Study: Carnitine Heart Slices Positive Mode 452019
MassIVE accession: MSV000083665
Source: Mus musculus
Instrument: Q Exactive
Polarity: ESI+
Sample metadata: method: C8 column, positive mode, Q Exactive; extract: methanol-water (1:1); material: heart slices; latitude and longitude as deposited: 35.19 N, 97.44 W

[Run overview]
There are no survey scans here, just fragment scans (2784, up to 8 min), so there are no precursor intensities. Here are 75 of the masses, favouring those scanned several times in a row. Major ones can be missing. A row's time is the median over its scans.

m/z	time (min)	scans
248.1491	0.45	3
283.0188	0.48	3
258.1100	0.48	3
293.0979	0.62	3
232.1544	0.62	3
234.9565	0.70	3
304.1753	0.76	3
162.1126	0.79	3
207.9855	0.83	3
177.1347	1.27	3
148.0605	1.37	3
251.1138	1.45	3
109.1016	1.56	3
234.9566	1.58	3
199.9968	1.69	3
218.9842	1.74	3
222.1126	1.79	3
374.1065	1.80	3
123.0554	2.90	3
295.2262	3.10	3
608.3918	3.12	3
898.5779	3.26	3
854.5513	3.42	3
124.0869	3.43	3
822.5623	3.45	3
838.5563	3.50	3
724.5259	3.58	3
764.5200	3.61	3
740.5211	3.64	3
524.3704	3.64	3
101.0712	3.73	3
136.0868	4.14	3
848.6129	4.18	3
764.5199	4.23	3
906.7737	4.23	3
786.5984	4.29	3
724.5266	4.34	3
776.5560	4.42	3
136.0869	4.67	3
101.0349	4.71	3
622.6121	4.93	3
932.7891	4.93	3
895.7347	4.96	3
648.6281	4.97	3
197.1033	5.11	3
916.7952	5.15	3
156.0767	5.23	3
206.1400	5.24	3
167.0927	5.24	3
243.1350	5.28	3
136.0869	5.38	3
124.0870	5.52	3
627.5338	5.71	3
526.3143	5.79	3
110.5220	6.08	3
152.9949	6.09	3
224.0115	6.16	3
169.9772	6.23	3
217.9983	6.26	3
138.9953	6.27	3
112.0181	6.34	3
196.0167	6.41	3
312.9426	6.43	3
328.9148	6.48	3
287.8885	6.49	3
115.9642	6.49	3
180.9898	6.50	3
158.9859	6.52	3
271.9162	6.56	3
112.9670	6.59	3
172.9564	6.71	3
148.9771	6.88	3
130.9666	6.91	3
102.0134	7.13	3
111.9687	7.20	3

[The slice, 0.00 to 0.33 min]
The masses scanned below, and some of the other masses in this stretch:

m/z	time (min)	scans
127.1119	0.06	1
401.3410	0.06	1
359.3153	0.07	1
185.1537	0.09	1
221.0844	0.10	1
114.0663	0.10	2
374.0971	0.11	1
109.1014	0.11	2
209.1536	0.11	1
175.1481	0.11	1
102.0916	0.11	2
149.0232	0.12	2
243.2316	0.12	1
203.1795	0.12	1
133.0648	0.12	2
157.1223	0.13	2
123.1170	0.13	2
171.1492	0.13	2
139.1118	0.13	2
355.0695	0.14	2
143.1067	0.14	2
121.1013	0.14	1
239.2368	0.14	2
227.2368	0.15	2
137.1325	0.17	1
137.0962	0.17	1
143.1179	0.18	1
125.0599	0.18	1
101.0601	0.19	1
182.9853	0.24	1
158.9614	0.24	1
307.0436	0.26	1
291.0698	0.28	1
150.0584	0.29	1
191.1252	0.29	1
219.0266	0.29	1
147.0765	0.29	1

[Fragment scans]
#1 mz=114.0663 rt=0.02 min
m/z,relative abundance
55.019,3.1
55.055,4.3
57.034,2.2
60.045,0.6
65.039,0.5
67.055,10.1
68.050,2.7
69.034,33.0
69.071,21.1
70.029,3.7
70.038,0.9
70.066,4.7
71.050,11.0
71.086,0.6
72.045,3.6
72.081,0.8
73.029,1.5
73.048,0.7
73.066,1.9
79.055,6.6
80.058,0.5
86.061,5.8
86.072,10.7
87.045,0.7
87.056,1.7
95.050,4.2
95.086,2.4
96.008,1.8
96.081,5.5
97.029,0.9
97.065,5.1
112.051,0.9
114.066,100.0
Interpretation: Neutral losses: CO to 86.072. Likely formula C4H7N3O ([M+H]+, ion C4H8N3O+).

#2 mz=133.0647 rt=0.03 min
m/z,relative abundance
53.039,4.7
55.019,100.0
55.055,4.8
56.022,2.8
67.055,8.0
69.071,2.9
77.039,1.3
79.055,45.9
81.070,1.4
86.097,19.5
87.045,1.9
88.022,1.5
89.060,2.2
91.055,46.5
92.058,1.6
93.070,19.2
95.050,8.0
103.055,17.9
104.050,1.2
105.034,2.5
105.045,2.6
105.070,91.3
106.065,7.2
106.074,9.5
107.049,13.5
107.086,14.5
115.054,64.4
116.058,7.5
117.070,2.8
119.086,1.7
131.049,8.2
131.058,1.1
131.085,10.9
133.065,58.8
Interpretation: Neutral losses: H2O to 115.054, CO to 105.070, C2H2O to 91.055, C6H6 to 55.019. Low-mass fragments fit 115.054 C9H7+, 105.070 C8H9+, 91.055 C7H7+, 79.055 C6H7+, 55.019 C3H3O+. Often a marker: 91.055 (benzyl or tropylium); isomers are possible. Formula: undetermined. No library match.

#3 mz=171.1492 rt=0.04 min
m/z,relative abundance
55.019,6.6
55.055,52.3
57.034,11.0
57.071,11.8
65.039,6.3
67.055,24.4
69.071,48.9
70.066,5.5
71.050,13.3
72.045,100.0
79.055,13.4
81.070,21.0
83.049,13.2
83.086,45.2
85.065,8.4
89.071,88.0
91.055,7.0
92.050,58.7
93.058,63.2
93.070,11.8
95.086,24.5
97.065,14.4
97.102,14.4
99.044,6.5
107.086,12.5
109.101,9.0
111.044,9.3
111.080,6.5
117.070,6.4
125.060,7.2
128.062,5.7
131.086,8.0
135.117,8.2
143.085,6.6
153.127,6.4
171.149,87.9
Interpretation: Likely formula C9H18N2O ([M+H]+, ion C9H19N2O+). (p = 0.81).
Structure candidates for C9H18N2O [M+H]+, most likely first:
3-Cyclohexyl-1,1-dimethylurea, CN(C)C(=O)NC1CCCCC1 0.16
other 0.84

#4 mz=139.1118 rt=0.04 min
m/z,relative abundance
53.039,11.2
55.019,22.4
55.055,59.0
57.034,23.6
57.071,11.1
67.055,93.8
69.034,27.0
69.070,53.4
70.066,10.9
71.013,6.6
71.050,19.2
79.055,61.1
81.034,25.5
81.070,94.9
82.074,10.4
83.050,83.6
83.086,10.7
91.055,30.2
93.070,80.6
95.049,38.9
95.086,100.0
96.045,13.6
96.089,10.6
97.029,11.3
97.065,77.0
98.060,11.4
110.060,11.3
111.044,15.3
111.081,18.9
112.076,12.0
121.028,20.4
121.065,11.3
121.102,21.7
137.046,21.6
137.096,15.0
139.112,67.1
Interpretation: Neutral losses: H2O to 121.102, C3H6 to 97.065, C2H6O to 93.070, C4H8 to 83.050. Low-mass fragments fit 95.086 C7H11+, 93.070 C7H9+, 83.050 C5H7O+, 81.070 C6H9+, 67.055 C5H7+. Formula: undetermined. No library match.

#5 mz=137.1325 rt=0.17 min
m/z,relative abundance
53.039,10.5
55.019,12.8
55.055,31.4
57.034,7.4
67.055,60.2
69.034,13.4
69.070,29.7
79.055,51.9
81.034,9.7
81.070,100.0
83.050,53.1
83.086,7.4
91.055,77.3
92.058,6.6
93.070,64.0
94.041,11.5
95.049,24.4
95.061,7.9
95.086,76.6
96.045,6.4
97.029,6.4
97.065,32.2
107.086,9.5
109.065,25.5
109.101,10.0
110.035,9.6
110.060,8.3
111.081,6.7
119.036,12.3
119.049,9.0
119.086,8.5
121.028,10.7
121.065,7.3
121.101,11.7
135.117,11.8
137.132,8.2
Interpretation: Ion formula C10H17+; adduct and structure open. (p = 0.93)

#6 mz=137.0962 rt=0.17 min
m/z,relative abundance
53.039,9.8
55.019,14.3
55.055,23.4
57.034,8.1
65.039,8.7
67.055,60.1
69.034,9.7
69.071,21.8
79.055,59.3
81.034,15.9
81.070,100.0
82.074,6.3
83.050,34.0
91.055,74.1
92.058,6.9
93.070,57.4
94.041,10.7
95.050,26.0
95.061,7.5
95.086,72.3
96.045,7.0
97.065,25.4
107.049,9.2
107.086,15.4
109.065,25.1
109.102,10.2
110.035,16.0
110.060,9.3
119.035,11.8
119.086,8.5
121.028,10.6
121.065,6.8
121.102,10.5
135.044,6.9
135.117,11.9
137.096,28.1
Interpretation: Assigned product ions: 95.086 C7H11+, 93.070 C7H9+, 91.055 C7H7+, 81.070 C6H9+, 79.055 C6H7+, 67.055 C5H7+. Ion formula C9H13O+; adduct and structure open. (p = 1.00)

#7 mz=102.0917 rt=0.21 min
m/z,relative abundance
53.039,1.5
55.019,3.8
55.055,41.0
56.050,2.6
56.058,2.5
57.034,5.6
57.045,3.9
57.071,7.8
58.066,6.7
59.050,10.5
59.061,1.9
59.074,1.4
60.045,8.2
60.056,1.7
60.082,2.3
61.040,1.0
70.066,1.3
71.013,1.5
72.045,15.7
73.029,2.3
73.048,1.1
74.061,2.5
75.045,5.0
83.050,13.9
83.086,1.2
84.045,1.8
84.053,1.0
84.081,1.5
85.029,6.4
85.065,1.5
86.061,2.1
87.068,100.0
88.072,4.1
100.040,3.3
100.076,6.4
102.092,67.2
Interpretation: Fragments: 72.045 C3H6NO+, 60.045 C2H6NO+, 59.050 C3H7O+, 58.066 C3H8N+, 57.071 C4H9+, 55.055 C4H7+. Tentative composition C5H12NO+. (p = 0.80)

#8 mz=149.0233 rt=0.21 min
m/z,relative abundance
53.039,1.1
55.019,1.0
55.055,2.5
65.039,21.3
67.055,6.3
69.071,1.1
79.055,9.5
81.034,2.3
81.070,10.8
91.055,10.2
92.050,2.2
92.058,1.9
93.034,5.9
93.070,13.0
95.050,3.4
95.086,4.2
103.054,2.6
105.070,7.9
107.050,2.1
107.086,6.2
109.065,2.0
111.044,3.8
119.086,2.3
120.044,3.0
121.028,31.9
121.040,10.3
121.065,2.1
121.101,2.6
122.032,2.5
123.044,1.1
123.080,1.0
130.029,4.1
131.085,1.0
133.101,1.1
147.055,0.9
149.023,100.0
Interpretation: Neutral losses: CO to 121.028. Tentative composition C8H5O3+.

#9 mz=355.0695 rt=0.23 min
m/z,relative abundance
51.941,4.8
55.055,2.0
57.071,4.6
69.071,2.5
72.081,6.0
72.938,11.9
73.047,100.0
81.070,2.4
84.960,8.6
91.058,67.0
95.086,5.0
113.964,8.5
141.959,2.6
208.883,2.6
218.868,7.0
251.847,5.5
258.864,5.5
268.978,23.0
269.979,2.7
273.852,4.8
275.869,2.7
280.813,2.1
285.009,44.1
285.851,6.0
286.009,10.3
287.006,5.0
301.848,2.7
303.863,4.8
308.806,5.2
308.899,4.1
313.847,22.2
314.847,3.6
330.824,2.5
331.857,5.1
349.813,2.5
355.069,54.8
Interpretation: Reads as siloxane background ion. (p = 0.95)

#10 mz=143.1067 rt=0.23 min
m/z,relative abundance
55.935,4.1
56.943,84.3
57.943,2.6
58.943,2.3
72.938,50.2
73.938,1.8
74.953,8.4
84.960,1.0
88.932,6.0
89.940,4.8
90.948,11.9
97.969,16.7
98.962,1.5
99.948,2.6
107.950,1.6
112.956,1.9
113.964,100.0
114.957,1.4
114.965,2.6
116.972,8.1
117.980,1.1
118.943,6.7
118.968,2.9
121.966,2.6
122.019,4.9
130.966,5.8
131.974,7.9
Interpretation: Reads as inorganic or metal-containing ion. (p = 0.80)

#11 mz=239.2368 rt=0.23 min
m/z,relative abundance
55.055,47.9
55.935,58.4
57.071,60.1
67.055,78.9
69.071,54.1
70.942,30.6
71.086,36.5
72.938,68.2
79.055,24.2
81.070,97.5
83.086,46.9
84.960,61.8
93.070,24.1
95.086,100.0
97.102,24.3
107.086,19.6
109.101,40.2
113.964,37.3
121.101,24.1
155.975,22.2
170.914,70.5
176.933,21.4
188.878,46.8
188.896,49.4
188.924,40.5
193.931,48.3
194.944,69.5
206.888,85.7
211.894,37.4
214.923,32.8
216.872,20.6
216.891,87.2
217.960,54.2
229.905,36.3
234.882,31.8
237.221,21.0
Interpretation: Likely formula C16H30O ([M+H]+, ion C16H31O+). Much of the strong signal is not assigned to this ion.

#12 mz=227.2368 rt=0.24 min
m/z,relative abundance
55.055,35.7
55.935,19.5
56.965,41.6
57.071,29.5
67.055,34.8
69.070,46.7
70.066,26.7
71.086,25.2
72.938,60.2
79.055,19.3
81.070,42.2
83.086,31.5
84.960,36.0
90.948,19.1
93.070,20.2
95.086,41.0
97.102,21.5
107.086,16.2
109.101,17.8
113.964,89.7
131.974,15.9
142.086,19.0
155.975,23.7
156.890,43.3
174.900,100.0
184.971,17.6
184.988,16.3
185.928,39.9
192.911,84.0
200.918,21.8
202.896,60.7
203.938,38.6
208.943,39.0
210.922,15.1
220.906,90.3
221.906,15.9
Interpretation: Low-mass fragments fit 83.086 C6H11+, 71.086 C5H11+, 69.070 C5H9+, 57.071 C4H9+, 55.055 C4H7+. Formula: undetermined. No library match.

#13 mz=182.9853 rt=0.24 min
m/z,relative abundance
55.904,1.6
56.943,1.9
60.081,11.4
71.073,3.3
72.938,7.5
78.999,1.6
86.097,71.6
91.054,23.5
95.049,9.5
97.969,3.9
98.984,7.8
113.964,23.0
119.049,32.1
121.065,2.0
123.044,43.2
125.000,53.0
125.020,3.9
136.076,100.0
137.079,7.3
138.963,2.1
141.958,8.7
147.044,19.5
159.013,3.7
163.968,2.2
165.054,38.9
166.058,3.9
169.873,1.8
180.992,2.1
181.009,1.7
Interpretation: Likely iron adduct ion: FeC5H7N2O2+. A better scan would help confirm this. (p = 0.91)

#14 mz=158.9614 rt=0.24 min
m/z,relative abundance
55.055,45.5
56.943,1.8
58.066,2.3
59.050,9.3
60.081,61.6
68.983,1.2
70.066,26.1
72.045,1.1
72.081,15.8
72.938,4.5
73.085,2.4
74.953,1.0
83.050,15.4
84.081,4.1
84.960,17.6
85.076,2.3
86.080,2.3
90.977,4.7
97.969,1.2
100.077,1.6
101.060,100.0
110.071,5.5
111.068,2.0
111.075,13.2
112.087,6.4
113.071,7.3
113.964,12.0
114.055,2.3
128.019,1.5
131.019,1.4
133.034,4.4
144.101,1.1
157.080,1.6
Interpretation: Reads as salt cluster ion. A better scan would help confirm this. (p = 0.78)

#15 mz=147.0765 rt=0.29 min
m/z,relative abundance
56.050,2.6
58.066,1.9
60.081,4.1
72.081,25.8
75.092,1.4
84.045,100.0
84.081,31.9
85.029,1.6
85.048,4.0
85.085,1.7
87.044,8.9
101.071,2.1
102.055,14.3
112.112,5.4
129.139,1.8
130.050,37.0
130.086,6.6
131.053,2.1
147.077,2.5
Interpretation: Neutral losses: NH3 to 130.050, CH3NO to 102.055. [M+H]+ of C5H10N2O3, probably Glutamine, NC(=O)CCC(N)C(=O)O. (p = 0.87). Class: Carboxylic acids and derivatives.
Structure candidates for C5H10N2O3 [M+H]+, most likely first:
Glutamine, NC(=O)CCC(N)C(=O)O 0.87
other 0.13

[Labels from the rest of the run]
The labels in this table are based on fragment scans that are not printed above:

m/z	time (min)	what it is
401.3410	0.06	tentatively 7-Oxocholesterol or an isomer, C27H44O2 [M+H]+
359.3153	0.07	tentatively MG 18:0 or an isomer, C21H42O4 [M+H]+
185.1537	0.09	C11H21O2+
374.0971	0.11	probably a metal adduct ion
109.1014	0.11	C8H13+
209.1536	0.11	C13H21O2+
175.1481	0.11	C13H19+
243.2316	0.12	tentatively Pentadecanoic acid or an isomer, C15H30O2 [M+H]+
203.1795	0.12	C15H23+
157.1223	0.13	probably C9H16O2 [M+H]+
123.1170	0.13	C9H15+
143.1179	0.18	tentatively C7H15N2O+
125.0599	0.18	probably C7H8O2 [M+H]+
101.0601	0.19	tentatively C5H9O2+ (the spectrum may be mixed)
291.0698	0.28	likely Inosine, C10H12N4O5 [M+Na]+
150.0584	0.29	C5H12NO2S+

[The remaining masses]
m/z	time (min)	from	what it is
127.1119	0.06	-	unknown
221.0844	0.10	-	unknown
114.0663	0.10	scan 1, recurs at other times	probably C4H7N3O [M+H]+ (perhaps background, or a peak's tail)
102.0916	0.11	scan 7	tentatively C5H12NO+
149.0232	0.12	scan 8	tentatively C8H5O3+
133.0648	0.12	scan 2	unknown
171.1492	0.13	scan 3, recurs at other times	probably C9H18N2O [M+H]+ (perhaps background, or a peak's tail)
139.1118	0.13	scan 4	unknown
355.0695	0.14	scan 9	probably a siloxane background ion
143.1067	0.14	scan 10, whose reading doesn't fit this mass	unknown
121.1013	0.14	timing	probably [M+H-2H2O]+ of the molecule that gives 157.1223 (C9H16O2)
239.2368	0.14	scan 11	probably C16H30O [M+H]+ (the spectrum may be mixed)
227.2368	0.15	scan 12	unknown
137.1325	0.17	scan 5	C10H17+
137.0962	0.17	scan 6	C9H13O+
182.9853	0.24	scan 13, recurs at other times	probably an iron adduct ion (perhaps background, or a peak's tail)
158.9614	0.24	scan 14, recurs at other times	probably a salt cluster ion (perhaps background, or a peak's tail)
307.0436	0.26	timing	probably [M+K]+ of the molecule that gives 291.0698 (likely Inosine)
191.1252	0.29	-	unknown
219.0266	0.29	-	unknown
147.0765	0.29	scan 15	likely Glutamine, C5H10N2O3 [M+H]+

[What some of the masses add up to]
- At 0.13 min, 2 masses probably come from one molecule, C9H16O2: 157.1223 [M+H]+ and 121.1013 [M+H-2H2O]+.
- At 0.28 min, 2 masses probably come from one molecule, likely Inosine (C10H12N4O5): 291.0698 [M+Na]+ and 307.0436 [M+K]+.